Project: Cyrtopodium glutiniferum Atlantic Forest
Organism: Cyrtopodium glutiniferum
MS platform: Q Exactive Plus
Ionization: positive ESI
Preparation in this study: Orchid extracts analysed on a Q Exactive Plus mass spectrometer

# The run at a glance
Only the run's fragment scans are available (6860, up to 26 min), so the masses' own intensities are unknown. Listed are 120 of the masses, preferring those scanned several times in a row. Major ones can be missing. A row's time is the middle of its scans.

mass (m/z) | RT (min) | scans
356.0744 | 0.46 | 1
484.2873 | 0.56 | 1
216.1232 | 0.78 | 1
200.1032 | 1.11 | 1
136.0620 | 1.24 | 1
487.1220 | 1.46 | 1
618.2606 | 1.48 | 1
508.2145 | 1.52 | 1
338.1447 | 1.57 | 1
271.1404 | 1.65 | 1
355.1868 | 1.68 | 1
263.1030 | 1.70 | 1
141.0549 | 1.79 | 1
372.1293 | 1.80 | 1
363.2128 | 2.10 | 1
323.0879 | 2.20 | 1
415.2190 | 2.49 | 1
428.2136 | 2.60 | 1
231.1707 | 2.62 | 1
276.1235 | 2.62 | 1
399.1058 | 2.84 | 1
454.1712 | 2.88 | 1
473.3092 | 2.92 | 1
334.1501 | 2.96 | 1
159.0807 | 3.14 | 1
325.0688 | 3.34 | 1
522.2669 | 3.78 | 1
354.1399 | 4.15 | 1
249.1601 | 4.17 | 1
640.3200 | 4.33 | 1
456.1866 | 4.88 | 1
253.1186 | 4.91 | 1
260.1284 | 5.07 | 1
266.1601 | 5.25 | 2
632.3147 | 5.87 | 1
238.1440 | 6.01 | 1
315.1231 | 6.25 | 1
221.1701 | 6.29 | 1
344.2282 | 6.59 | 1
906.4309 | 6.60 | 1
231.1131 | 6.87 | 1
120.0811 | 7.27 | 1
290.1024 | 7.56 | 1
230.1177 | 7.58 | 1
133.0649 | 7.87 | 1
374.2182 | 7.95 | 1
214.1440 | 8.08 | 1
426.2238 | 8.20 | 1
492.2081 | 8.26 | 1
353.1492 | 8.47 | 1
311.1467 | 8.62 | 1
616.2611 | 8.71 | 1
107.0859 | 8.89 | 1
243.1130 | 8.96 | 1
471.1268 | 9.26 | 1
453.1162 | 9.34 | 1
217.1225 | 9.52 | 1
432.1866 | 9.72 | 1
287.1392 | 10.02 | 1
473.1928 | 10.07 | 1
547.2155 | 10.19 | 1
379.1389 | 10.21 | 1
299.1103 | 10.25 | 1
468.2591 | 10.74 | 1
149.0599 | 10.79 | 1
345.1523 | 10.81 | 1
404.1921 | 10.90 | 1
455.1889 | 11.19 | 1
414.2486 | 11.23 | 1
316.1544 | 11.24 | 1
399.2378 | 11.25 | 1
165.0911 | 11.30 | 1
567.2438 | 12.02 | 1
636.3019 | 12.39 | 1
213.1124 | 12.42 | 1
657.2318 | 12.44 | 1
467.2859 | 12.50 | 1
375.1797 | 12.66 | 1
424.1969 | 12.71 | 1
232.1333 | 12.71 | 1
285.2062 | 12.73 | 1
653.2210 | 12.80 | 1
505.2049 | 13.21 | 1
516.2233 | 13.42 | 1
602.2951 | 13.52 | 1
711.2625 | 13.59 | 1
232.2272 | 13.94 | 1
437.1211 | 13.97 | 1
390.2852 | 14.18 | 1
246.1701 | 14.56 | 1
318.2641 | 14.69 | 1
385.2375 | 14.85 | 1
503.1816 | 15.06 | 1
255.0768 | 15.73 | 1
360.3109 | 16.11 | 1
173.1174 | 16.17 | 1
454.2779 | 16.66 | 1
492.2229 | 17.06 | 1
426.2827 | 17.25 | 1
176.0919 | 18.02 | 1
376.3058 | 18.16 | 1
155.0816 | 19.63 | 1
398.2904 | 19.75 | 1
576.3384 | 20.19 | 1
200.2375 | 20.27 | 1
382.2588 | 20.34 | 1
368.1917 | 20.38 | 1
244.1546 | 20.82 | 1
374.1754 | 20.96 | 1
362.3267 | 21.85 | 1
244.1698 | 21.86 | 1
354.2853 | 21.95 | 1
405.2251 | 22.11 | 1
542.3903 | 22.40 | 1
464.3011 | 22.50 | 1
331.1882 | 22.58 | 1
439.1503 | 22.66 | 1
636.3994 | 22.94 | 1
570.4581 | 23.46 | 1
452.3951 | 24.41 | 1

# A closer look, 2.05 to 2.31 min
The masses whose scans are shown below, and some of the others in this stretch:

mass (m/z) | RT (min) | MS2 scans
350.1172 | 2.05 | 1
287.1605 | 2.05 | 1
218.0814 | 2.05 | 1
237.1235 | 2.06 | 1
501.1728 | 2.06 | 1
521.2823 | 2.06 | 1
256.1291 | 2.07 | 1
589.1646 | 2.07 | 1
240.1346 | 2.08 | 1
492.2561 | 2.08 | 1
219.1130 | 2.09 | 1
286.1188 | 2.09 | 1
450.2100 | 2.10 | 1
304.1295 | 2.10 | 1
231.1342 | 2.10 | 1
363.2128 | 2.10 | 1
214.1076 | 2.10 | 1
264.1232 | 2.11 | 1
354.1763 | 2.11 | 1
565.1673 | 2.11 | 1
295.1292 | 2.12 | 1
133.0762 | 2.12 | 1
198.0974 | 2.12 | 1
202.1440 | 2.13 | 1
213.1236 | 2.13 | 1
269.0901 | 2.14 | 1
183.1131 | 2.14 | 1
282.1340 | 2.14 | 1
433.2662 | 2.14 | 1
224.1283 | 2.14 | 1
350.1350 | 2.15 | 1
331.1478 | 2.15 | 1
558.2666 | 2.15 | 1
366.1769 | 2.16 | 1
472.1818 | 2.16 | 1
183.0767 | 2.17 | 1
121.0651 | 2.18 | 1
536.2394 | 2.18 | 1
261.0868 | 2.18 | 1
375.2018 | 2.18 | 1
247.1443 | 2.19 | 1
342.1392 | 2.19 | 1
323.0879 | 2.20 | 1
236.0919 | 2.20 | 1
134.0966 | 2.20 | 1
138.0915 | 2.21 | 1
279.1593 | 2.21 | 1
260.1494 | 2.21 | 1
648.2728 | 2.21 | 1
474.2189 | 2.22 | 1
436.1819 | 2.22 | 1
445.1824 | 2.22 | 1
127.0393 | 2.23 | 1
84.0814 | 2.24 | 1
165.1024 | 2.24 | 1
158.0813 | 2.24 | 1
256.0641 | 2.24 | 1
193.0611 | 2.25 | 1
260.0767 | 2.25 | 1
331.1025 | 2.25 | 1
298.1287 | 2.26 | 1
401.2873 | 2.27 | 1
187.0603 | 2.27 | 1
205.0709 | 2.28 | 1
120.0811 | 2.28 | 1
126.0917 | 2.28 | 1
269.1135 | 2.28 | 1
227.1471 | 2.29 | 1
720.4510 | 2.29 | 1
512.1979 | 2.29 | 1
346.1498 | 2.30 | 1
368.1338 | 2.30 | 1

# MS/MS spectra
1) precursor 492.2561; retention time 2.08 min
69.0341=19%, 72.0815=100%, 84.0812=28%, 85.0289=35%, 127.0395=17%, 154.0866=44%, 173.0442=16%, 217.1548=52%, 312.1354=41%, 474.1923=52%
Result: By mass alone: 154.0866 C8H12NO2+, 127.0395 C6H7O3+, 85.0289 C4H5O2+, 84.0812 C5H10N+, 72.0815 C4H10N+, 69.0341 C4H5O+. No formula scored well. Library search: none.

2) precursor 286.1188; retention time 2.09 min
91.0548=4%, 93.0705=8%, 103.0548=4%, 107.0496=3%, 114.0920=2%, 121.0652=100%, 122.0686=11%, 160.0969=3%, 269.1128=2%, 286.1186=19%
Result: Tentative composition C15H16N3O3+.
Peak assignments:
- 93.0705: C7H9+
- 103.0548: C8H7+
- 121.0652: C8H9O+
- 286.1186: precursor

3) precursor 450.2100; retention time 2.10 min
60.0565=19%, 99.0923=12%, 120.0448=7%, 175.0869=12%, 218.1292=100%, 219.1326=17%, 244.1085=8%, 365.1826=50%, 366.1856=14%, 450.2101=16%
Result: By mass alone: 99.0923 C5H11N2+. No formula scored well. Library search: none.

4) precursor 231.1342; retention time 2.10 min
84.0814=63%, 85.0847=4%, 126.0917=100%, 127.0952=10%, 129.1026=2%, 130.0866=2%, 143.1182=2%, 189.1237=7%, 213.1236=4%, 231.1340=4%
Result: Likely N,N'-Diacetyl-lysine, CC(=O)NCCCCC(NC(C)=O)C(=O)O (C10H18N2O4, [M+H]+).
Structure candidates for C10H18N2O4 [M+H]+, most likely first:
- N,N'-Diacetyl-lysine, CC(=O)NCCCCC(NC(C)=O)C(=O)O: 0.77
- something else: 0.23
Peak assignments:
- 84.0814: C5H10N+
- 126.0917: C7H12NO+
- 189.1237: C8H17N2O3+
- 213.1236: C10H17N2O3+
- 231.1340: precursor

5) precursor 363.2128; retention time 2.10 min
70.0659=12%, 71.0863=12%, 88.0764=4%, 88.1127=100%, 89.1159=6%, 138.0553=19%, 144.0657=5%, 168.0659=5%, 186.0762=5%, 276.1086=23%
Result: Tentative composition C16H31N2O7+. The call may need more than this one scan.
Peak assignments:
- 70.0659: C4H8N+
- 71.0863: C5H11+
- 88.0764: C4H10NO+
- 88.1127: C5H14N+
- 138.0553: C7H8NO2+
- 144.0657: C6H10NO3+
- 168.0659: C8H10NO3+
- 186.0762: C8H12NO4+
- 276.1086: C11H18NO7+

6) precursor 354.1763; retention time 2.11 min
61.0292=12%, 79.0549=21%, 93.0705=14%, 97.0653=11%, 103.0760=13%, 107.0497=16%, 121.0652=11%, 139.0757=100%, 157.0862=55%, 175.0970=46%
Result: Ion C14H28NO9+, likely [M+NH4]+ of C14H24O9; structure open.
Structure candidates for C14H24O9 [M+NH4]+, most likely first:
- O=C(O)CC1(O)CCC(OC2OC(CO)C(O)C(O)C2O)CC1 (in silico): 0.09
- O=C(O)CC1(OC2OC(CO)C(O)C(O)C2O)CCC(O)CC1: 0.09
- something else: 0.82
Peak assignments:
- 61.0292: C2H5O2+
- 79.0549: C6H7+
- 93.0705: C7H9+
- 97.0653: C6H9O+
- 103.0760: C5H11O2+
- 107.0497: C7H7O+
- 121.0652: C8H9O+
- 139.0757: C8H11O2+
- 157.0862: C8H13O3+
- 175.0970: C8H15O4+

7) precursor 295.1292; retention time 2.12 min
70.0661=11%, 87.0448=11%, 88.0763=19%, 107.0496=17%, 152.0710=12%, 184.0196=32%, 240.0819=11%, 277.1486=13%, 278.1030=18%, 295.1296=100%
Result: Tentative composition C14H19N2O5+.
Peak assignments:
- 70.0661: C4H8N+
- 87.0448: C4H7O2+
- 88.0763: C4H10NO+
- 107.0496: C7H7O+
- 152.0710: C8H10NO2+
- 278.1030: C14H16NO5+
- 295.1296: precursor

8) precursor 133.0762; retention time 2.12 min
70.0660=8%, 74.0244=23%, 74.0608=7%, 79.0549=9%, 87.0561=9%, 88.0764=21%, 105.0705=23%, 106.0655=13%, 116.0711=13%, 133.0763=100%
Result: Ion C8H9N2+, likely [M+H]+ of C8H8N2; structure open.

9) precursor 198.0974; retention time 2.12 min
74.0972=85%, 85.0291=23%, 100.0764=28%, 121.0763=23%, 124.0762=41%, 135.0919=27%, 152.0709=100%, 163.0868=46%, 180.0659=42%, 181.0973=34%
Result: Tentative composition C6H16NO6+. The call may need more than this one scan. Much of the strong signal is not assigned to this ion.

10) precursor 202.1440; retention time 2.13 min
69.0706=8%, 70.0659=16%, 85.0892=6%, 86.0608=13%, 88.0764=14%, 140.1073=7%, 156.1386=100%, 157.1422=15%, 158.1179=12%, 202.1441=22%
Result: Ion C10H20NO3+, likely [M+H]+ of C10H19NO3; structure open.
Structure candidates for C10H19NO3 [M+H]+, most likely first:
- CC(=O)C(C)NC(CC(C)C)C(=O)O (in silico): 0.08
- CCC(C)C(NC(C)C(C)=O)C(=O)O (in silico): 0.07
- something else: 0.85
Peak assignments:
- 69.0706: C5H9+
- 70.0659: C4H8N+
- 86.0608: C4H8NO+
- 88.0764: C4H10NO+
- 140.1073: C8H14NO+
- 156.1386: C9H18NO+
- 158.1179: C8H16NO2+
- 202.1441: precursor

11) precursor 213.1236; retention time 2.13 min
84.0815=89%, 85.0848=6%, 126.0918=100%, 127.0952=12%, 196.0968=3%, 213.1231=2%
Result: Appears at about the same time as scan 4, and together they fit one molecule, C10H18N2O4, as [M+H]+ there and [M+H-H2O]+ here. So this ion is probably C10H17N2O3+.
Peak assignments:
- 84.0815: C5H10N+
- 126.0918: C7H12NO+
- 213.1231: precursor

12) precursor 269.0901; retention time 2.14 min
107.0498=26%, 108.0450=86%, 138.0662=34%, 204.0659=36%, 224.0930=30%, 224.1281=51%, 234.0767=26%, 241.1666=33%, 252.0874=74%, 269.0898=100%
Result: Elutes with scan 4, and the two masses fit one molecule, C10H18N2O4, as [M+H]+ there and [M+K]+ here. Without that clue: By mass alone: 108.0450 C6H6NO+, 107.0498 C7H7O+. No formula scored well. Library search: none.

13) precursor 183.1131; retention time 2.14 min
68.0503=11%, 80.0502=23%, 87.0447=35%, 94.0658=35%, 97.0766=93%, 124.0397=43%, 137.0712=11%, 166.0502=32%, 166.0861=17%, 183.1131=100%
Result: Composition C9H15N2O2+; not identified further.
Peak assignments:
- 68.0503: C4H6N+
- 80.0502: C5H6N+
- 87.0447: C4H7O2+
- 94.0658: C6H8N+
- 97.0766: C5H9N2+
- 124.0397: C6H6NO2+
- 137.0712: C7H9N2O+
- 166.0861: C9H12NO2+
- 183.1131: precursor

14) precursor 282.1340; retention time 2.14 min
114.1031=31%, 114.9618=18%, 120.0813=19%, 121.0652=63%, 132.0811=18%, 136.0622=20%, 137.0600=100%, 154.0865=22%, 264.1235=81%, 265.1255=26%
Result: Composition C14H20NO5+; not identified further.
Structure candidates for C14H19NO5 [M+H]+, most likely first:
- O=C(O)CCCC(NCCc1ccc(O)cc1)C(=O)O: 0.10
- something else: 0.90
Peak assignments:
- 120.0813: C8H10N+
- 121.0652: C8H9O+
- 132.0811: C9H10N+
- 137.0600: C8H9O2+
- 154.0865: C8H12NO2+
- 264.1235: C14H18NO4+

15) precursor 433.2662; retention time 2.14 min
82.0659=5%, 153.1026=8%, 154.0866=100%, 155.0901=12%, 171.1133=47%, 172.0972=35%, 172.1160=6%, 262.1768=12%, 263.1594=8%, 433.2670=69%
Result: Tentative composition C19H37N4O7+.
Peak assignments:
- 82.0659: C5H8N+
- 153.1026: C8H13N2O+
- 154.0866: C8H12NO2+
- 171.1133: C8H15N2O2+
- 172.0972: C8H14NO3+
- 262.1768: C11H24N3O4+
- 433.2670: precursor

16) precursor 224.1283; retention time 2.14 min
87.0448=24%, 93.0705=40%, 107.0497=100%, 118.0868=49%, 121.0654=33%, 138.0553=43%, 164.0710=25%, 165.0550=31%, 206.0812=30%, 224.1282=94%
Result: Composition C12H18NO3+; not identified further.
Peak assignments:
- 87.0448: C4H7O2+
- 93.0705: C7H9+
- 107.0497: C7H7O+
- 118.0868: C5H12NO2+
- 121.0654: C8H9O+
- 138.0553: C7H8NO2+
- 164.0710: C9H10NO2+
- 165.0550: C9H9O3+
- 224.1282: precursor

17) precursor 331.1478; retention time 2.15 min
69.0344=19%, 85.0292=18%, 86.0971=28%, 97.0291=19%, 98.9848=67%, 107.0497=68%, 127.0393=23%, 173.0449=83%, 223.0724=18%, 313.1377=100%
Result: Losses from the precursor: H2O to 313.1377. By mass alone: 127.0393 C6H7O3+, 107.0497 C7H7O+, 97.0291 C5H5O2+, 86.0971 C5H12N+, 85.0292 C4H5O2+. Tentative formulas, best first: C12H24N2NaO7+, score 0.23. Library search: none.

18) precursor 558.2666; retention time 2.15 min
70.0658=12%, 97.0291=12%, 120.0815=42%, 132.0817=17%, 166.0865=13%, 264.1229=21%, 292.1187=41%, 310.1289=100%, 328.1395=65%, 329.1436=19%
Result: By mass alone: 132.0817 C9H10N+, 120.0815 C8H10N+, 97.0291 C5H5O2+, 70.0658 C4H8N+. No formula scored well. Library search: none.

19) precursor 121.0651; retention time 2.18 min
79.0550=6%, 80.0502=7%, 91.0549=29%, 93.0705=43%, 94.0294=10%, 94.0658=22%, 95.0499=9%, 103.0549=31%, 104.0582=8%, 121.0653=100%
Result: Composition C8H9O+; not identified further.
Peak assignments:
- 79.0550: C6H7+
- 91.0549: C7H7+
- 93.0705: C7H9+
- 95.0499: C6H7O+
- 103.0549: C8H7+
- 121.0653: precursor

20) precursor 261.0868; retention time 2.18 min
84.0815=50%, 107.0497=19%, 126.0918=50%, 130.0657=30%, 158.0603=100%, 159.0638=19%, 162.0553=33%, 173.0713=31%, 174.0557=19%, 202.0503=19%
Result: By mass alone: 173.0713 C10H9N2O+, 158.0603 C10H8NO+, 130.0657 C9H8N+, 126.0918 C7H12NO+, 107.0497 C7H7O+, 84.0815 C5H10N+. Tentative formulas, best first: C13H13N2O4+, score 0.37. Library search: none.

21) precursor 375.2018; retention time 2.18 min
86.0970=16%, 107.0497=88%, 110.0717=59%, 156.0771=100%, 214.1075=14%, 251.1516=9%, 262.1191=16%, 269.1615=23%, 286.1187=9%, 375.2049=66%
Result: Tentative composition C19H27N4O4+.
Peak assignments:
- 86.0970: C5H12N+
- 107.0497: C7H7O+
- 110.0717: C5H8N3+
- 156.0771: C6H10N3O2+
- 214.1075: C10H16NO4+
- 251.1516: C12H19N4O2+
- 262.1191: C13H16N3O3+
- 269.1615: C12H21N4O3+
- 375.2049: precursor

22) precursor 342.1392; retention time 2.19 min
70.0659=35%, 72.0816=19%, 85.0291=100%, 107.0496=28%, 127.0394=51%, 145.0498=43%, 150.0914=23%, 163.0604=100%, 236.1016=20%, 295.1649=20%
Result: Composition C12H24NO10+; not identified further. A better scan would help confirm this.
Peak assignments:
- 85.0291: C4H5O2+
- 107.0496: C7H7O+
- 127.0394: C6H7O3+
- 145.0498: C6H9O4+
- 150.0914: C9H12NO+
- 163.0604: C6H11O5+

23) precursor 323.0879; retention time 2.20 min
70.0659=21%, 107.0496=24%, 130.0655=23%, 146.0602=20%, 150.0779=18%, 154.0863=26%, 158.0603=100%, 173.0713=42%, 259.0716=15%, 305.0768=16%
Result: Tentative composition C14H15N2O7+.
Peak assignments:
- 70.0659: C4H8N+
- 107.0496: C7H7O+
- 130.0655: C9H8N+
- 146.0602: C9H8NO+
- 154.0863: C8H12NO2+
- 158.0603: C10H8NO+
- 173.0713: C10H9N2O+
- 259.0716: C13H11N2O4+

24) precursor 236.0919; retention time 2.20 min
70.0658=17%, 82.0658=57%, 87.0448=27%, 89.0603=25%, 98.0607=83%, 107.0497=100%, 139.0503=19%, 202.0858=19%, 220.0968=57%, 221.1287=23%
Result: Ion C12H14NO4+, likely [M+H]+ of C12H13NO4; structure open.
Peak assignments:
- 70.0658: C4H8N+
- 82.0658: C5H8N+
- 87.0448: C4H7O2+
- 89.0603: C4H9O2+
- 98.0607: C5H8NO+
- 107.0497: C7H7O+

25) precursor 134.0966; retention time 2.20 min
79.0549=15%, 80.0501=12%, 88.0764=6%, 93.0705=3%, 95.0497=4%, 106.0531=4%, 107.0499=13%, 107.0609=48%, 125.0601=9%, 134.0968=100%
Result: Composition C9H12N+; not identified further.

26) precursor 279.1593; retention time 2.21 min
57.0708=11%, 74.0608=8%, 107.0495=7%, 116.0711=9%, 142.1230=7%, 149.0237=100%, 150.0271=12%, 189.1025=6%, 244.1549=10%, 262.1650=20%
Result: Ion C16H23O4+, likely [M+H]+ of C16H22O4; structure open. Likely class: Benzene and substituted derivatives.
Structure candidates for C16H22O4 [M+H]+, most likely first:
- Dibutyl phthalate, CCCCOC(=O)c1ccccc1C(=O)OCCCC: 0.25
- Octyl hydrogen phthalate, CCCCCCCCOC(=O)c1ccccc1C(=O)O: 0.07
- Diisobutyl phthalate, CC(C)COC(=O)c1ccccc1C(=O)OCC(C)C: 0.06
- something else: 0.62
Peak assignments:
- 57.0708: C4H9+
- 107.0495: C7H7O+
- 149.0237: C8H5O3+

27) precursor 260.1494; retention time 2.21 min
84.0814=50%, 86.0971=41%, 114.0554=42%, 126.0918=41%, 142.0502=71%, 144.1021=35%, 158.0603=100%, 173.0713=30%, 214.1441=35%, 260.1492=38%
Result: Composition C12H22NO5+; not identified further.
Peak assignments:
- 84.0814: C5H10N+
- 86.0971: C5H12N+
- 114.0554: C5H8NO2+
- 126.0918: C7H12NO+
- 142.0502: C6H8NO3+
- 144.1021: C7H14NO2+
- 158.0603: C10H8NO+
- 214.1441: C11H20NO3+
- 260.1492: precursor

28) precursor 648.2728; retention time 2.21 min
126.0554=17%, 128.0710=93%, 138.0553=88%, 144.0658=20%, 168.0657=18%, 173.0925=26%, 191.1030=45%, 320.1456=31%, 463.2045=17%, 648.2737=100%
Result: Ion C26H42N5O14+, likely [M+H]+ of C26H41N5O14; structure open.
Structure candidates, most likely first:
- CC(=O)NC1C2OCC(O2)C(O)C1OC(C)C(=O)NC(C)C(=O)NC(CCC(=O)NC(CCCC(N)C(=O)O)C(=O)O)C(=O)O as [M+H]+: 0.21
- CC(=O)NC1C(O)OC(CO)C(O)C1OC(C)C(=O)NC(C)C(=O)NC(CCC(=O)NC(CCCC(N)C(=O)O)C(=O)O)C(=O)O as [M+H-H2O]+: 0.13
- something else: 0.66
Peak assignments:
- 126.0554: C6H8NO2+
- 128.0710: C6H10NO2+
- 138.0553: C7H8NO2+
- 144.0658: C6H10NO3+
- 168.0657: C8H10NO3+
- 173.0925: C7H13N2O3+
- 191.1030: C7H15N2O4+
- 648.2737: precursor

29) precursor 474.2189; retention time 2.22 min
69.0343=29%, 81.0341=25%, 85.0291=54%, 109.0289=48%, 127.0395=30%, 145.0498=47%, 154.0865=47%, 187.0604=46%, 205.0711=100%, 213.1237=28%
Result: By mass alone: 154.0865 C8H12NO2+, 127.0395 C6H7O3+, 109.0289 C6H5O2+, 85.0291 C4H5O2+, 81.0341 C5H5O+, 69.0343 C4H5O+. No formula scored well. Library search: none.

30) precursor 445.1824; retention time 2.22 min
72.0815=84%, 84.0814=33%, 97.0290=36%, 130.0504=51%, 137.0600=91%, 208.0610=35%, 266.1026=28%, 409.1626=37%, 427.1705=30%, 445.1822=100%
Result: Losses from the precursor: 2 H2O to 409.1626. Tentative formulas, best first: C19H29N2O10+, score 0.74. Top candidate: [M+H]+ of C19H28N2O10. If C19H29N2O10+: peaks explained: 409.1626 C19H25N2O8+, 266.1026 C13H16NO5+, 208.0610 C10H10NO4+, 137.0600 C8H9O2+, 130.0504 C5H8NO3+, 97.0290 C5H5O2+, 84.0814 C5H10N+, 72.0815 C4H10N+. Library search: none.

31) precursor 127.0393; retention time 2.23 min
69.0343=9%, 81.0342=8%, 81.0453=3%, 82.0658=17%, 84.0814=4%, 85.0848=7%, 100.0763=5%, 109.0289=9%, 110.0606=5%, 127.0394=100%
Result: Losses from the precursor: H2O to 109.0289, CH2O2 to 81.0342. By mass alone: 109.0289 C6H5O2+, 81.0453 C4H5N2+, 81.0342 C5H5O+, 69.0343 C4H5O+. No formula scored well. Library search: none.

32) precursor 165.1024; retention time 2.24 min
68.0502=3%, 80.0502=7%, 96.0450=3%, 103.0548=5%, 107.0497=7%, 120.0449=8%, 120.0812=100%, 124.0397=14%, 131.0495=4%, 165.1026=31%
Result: Likely NC(=O)C(N)Cc1ccccc1 (C9H12N2O, [M+H]+).
Structure candidates for C9H12N2O [M+H]+, most likely first:
- NC(=O)C(N)Cc1ccccc1: 0.71
- something else: 0.29
Peak assignments:
- 80.0502: C5H6N+
- 103.0548: C8H7+
- 107.0497: C7H7O+
- 120.0449: C7H6NO+
- 120.0812: C8H10N+ phenylalanine immonium
- 165.1026: precursor

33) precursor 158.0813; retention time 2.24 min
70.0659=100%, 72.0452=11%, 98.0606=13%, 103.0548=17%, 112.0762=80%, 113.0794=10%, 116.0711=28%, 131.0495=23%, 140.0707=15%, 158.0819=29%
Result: Likely N-acetylproline, CC(=O)N1CCCC1C(=O)O (C7H11NO3, [M+H]+).
Structure candidates for C7H11NO3 [M+H]+, most likely first:
- N-acetylproline, CC(=O)N1CCCC1C(=O)O: 0.77
- something else: 0.23
Peak assignments:
- 70.0659: C4H8N+ pyrrolinium (proline/pyrrolidine immonium)
- 72.0452: C3H6NO+
- 98.0606: C5H8NO+
- 112.0762: C6H10NO+
- 116.0711: C5H10NO2+
- 140.0707: C7H10NO2+
- 158.0819: precursor

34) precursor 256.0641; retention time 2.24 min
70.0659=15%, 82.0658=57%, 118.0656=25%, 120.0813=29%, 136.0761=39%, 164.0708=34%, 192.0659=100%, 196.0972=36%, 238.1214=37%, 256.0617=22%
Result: Tentative formulas, best first: C11H14NO4S+, score 0.75. Top candidate: [M+H]+ of C11H13NO4S. If C11H14NO4S+: fragment formulas: 196.0972 C10H14NO3+, 192.0659 C10H10NO3+, 164.0708 C9H10NO2+, 136.0761 C8H10NO+, 120.0813 C8H10N+, 118.0656 C8H8N+, 82.0658 C5H8N+, 70.0659 C4H8N+. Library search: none.

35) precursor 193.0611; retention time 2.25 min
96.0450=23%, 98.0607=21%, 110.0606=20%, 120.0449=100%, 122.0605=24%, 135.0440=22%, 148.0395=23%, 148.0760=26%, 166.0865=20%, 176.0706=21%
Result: Losses from the precursor: CH3NO to 148.0395. Tentative formulas, best first: C9H9N2O3+, score 0.57. Top candidate: [M+H]+ of C9H8N2O3. If C9H9N2O3+: fragments: 148.0395 C8H6NO2+, 135.0440 C8H7O2+, 122.0605 C7H8NO+, 120.0449 C7H6NO+, 110.0606 C6H8NO+, 96.0450 C5H6NO+. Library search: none.

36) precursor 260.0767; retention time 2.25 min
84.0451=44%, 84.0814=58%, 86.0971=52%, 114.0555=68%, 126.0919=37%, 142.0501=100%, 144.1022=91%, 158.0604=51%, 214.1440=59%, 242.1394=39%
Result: Losses from the precursor: C6H8O6 to 84.0451. Tentative formulas, best first: C10H14NO7+, score 0.82. Top candidate: [M+H]+ of C10H13NO7. If C10H14NO7+: peaks explained: 144.1022 C7H14NO2+, 142.0501 C6H8NO3+, 126.0919 C7H12NO+, 114.0555 C5H8NO2+, 84.0814 C5H10N+, 84.0451 C4H6NO+. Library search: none.

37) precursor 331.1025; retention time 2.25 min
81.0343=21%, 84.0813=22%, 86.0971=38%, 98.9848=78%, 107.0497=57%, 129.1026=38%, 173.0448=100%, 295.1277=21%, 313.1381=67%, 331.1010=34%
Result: Losses from the precursor: HCl to 295.1277. By mass alone: 129.1026 C6H13N2O+, 107.0497 C7H7O+, 86.0971 C5H12N+, 84.0813 C5H10N+, 81.0343 C5H5O+. No formula scored well. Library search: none.

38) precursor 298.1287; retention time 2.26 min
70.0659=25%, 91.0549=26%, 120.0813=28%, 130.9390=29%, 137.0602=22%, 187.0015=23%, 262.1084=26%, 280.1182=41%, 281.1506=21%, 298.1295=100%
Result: Tentatively O=C(O)CCCC(NCCc1ccc(O)c(O)c1)C(=O)O (C14H19NO6, [M+H]+).
Structure candidates for C14H19NO6 [M+H]+, most likely first:
- O=C(O)CCCC(NCCc1ccc(O)c(O)c1)C(=O)O: 0.50
- O=C(O)C(Cc1ccccc1)NCC1(O)OCC(O)C1O: 0.03
- something else: 0.47
Peak assignments:
- 70.0659: C4H8N+
- 91.0549: C7H7+
- 120.0813: C8H10N+
- 137.0602: C8H9O2+
- 262.1084: C14H16NO4+
- 280.1182: C14H18NO5+
- 298.1295: precursor

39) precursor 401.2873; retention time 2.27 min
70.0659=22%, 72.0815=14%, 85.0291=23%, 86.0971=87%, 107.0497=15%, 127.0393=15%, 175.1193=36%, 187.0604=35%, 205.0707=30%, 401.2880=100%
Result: By mass alone: 127.0393 C6H7O3+, 107.0497 C7H7O+, 86.0971 C5H12N+, 85.0291 C4H5O2+, 72.0815 C4H10N+, 70.0659 C4H8N+. No formula scored well. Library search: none.

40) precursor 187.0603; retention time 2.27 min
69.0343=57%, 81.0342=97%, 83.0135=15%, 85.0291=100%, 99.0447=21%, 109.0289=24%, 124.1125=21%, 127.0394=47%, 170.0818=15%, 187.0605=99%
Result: Losses from the precursor: C2H4O2 to 127.0394. By mass alone: 127.0394 C6H7O3+, 109.0289 C6H5O2+, 99.0447 C5H7O2+, 85.0291 C4H5O2+, 83.0135 C4H3O2+, 81.0342 C5H5O+, 69.0343 C4H5O+. No formula scored well. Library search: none.

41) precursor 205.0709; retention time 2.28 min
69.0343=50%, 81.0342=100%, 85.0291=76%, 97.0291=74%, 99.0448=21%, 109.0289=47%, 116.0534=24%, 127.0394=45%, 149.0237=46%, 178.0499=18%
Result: Composition C8H13O6+; not identified further.
Peak assignments:
- 69.0343: C4H5O+
- 81.0342: C5H5O+
- 85.0291: C4H5O2+
- 97.0291: C5H5O2+
- 99.0448: C5H7O2+
- 109.0289: C6H5O2+
- 127.0394: C6H7O3+

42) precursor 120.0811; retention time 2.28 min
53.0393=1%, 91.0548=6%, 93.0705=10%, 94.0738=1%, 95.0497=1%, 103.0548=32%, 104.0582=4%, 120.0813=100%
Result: Composition C8H10N+; not identified further. May be an in-source fragment.
Peak assignments:
- 91.0548: C7H7+
- 93.0705: C7H9+
- 103.0548: C8H7+
- 120.0813: precursor

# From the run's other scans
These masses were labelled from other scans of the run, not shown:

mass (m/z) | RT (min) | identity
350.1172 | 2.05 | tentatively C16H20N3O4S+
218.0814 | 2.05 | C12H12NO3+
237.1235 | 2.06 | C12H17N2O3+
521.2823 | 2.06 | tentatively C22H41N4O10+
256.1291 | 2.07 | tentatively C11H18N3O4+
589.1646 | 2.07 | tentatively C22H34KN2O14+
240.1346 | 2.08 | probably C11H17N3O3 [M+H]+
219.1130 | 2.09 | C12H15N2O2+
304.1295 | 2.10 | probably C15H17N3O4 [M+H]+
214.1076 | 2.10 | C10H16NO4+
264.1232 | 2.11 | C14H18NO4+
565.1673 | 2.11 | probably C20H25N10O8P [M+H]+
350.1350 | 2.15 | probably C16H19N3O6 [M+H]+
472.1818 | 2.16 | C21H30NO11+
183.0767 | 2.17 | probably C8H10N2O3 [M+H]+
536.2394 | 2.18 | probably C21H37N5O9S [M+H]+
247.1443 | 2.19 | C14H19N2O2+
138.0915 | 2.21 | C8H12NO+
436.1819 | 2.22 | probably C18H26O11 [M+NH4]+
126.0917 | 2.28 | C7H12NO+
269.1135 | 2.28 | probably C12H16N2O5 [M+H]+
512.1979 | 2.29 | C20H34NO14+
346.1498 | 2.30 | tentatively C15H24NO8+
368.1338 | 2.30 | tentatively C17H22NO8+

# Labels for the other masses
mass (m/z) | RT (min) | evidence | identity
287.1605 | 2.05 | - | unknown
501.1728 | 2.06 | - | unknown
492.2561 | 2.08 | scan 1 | unknown
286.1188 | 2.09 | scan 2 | tentatively C15H16N3O3+
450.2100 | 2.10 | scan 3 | unknown
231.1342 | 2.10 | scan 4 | likely N,N'-Diacetyl-lysine, C10H18N2O4 [M+H]+
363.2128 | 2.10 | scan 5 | tentatively C16H31N2O7+
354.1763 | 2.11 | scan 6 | probably C14H24O9 [M+NH4]+
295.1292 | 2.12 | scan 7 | tentatively C14H19N2O5+
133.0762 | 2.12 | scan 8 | probably C8H8N2 [M+H]+
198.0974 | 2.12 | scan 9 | tentatively C6H16NO6+ (the spectrum may be mixed)
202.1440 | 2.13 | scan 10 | probably C10H19NO3 [M+H]+
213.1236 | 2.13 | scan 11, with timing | probably [M+H-H2O]+ of the molecule that gives 231.1342 (likely N,N'-Diacetyl-lysine)
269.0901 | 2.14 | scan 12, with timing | probably [M+K]+ of the molecule that gives 231.1342 (likely N,N'-Diacetyl-lysine)
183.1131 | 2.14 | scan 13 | C9H15N2O2+
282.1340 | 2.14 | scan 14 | C14H20NO5+
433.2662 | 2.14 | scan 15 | tentatively C19H37N4O7+
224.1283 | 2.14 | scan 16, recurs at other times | C12H18NO3+ (perhaps background, or a peak's tail)
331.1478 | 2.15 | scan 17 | unknown
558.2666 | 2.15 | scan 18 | unknown
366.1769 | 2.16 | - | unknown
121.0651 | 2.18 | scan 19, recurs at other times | C8H9O+ (perhaps background, or a peak's tail)
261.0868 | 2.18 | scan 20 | unknown
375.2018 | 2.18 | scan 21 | tentatively C19H27N4O4+
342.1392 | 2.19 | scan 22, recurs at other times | probably C12H24NO10+ (perhaps background, or a peak's tail)
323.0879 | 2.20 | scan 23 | tentatively C14H15N2O7+
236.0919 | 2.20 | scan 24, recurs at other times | probably C12H13NO4 [M+H]+ (perhaps background, or a peak's tail)
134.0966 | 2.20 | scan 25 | probably C9H12N+
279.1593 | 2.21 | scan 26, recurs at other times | probably C16H22O4 [M+H]+ (perhaps background, or a peak's tail)
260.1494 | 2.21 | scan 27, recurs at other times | C12H22NO5+ (perhaps background, or a peak's tail)
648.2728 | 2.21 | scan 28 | probably C26H41N5O14 [M+H]+
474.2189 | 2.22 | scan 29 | unknown
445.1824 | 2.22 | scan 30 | unknown
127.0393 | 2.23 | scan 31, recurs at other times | unknown (perhaps background, or a peak's tail)
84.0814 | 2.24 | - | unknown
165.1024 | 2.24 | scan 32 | likely NC(=O)C(N)Cc1ccccc1, C9H12N2O [M+H]+
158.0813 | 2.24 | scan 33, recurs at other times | likely N-acetylproline, C7H11NO3 [M+H]+ (perhaps background, or a peak's tail)
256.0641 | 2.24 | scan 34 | unknown
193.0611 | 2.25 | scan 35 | unknown
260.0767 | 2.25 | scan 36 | unknown
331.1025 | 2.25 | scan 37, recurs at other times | unknown (perhaps background, or a peak's tail)
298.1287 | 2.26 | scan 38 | tentatively O=C(O)CCCC(NCCc1ccc(O)c(O)c1)C(=O)O, C14H19NO6 [M+H]+
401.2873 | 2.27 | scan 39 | unknown
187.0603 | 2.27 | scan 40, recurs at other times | unknown (perhaps background, or a peak's tail)
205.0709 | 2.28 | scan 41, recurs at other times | C8H13O6+ (perhaps background, or a peak's tail)
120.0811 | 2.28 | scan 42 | C8H10N+
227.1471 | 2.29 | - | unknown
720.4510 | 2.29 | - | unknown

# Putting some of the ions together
- At 2.10 min, 3 masses probably come from one molecule, likely N,N'-Diacetyl-lysine (C10H18N2O4): 231.1342 [M+H]+, 269.0901 [M+K]+ and 213.1236 [M+H-H2O]+.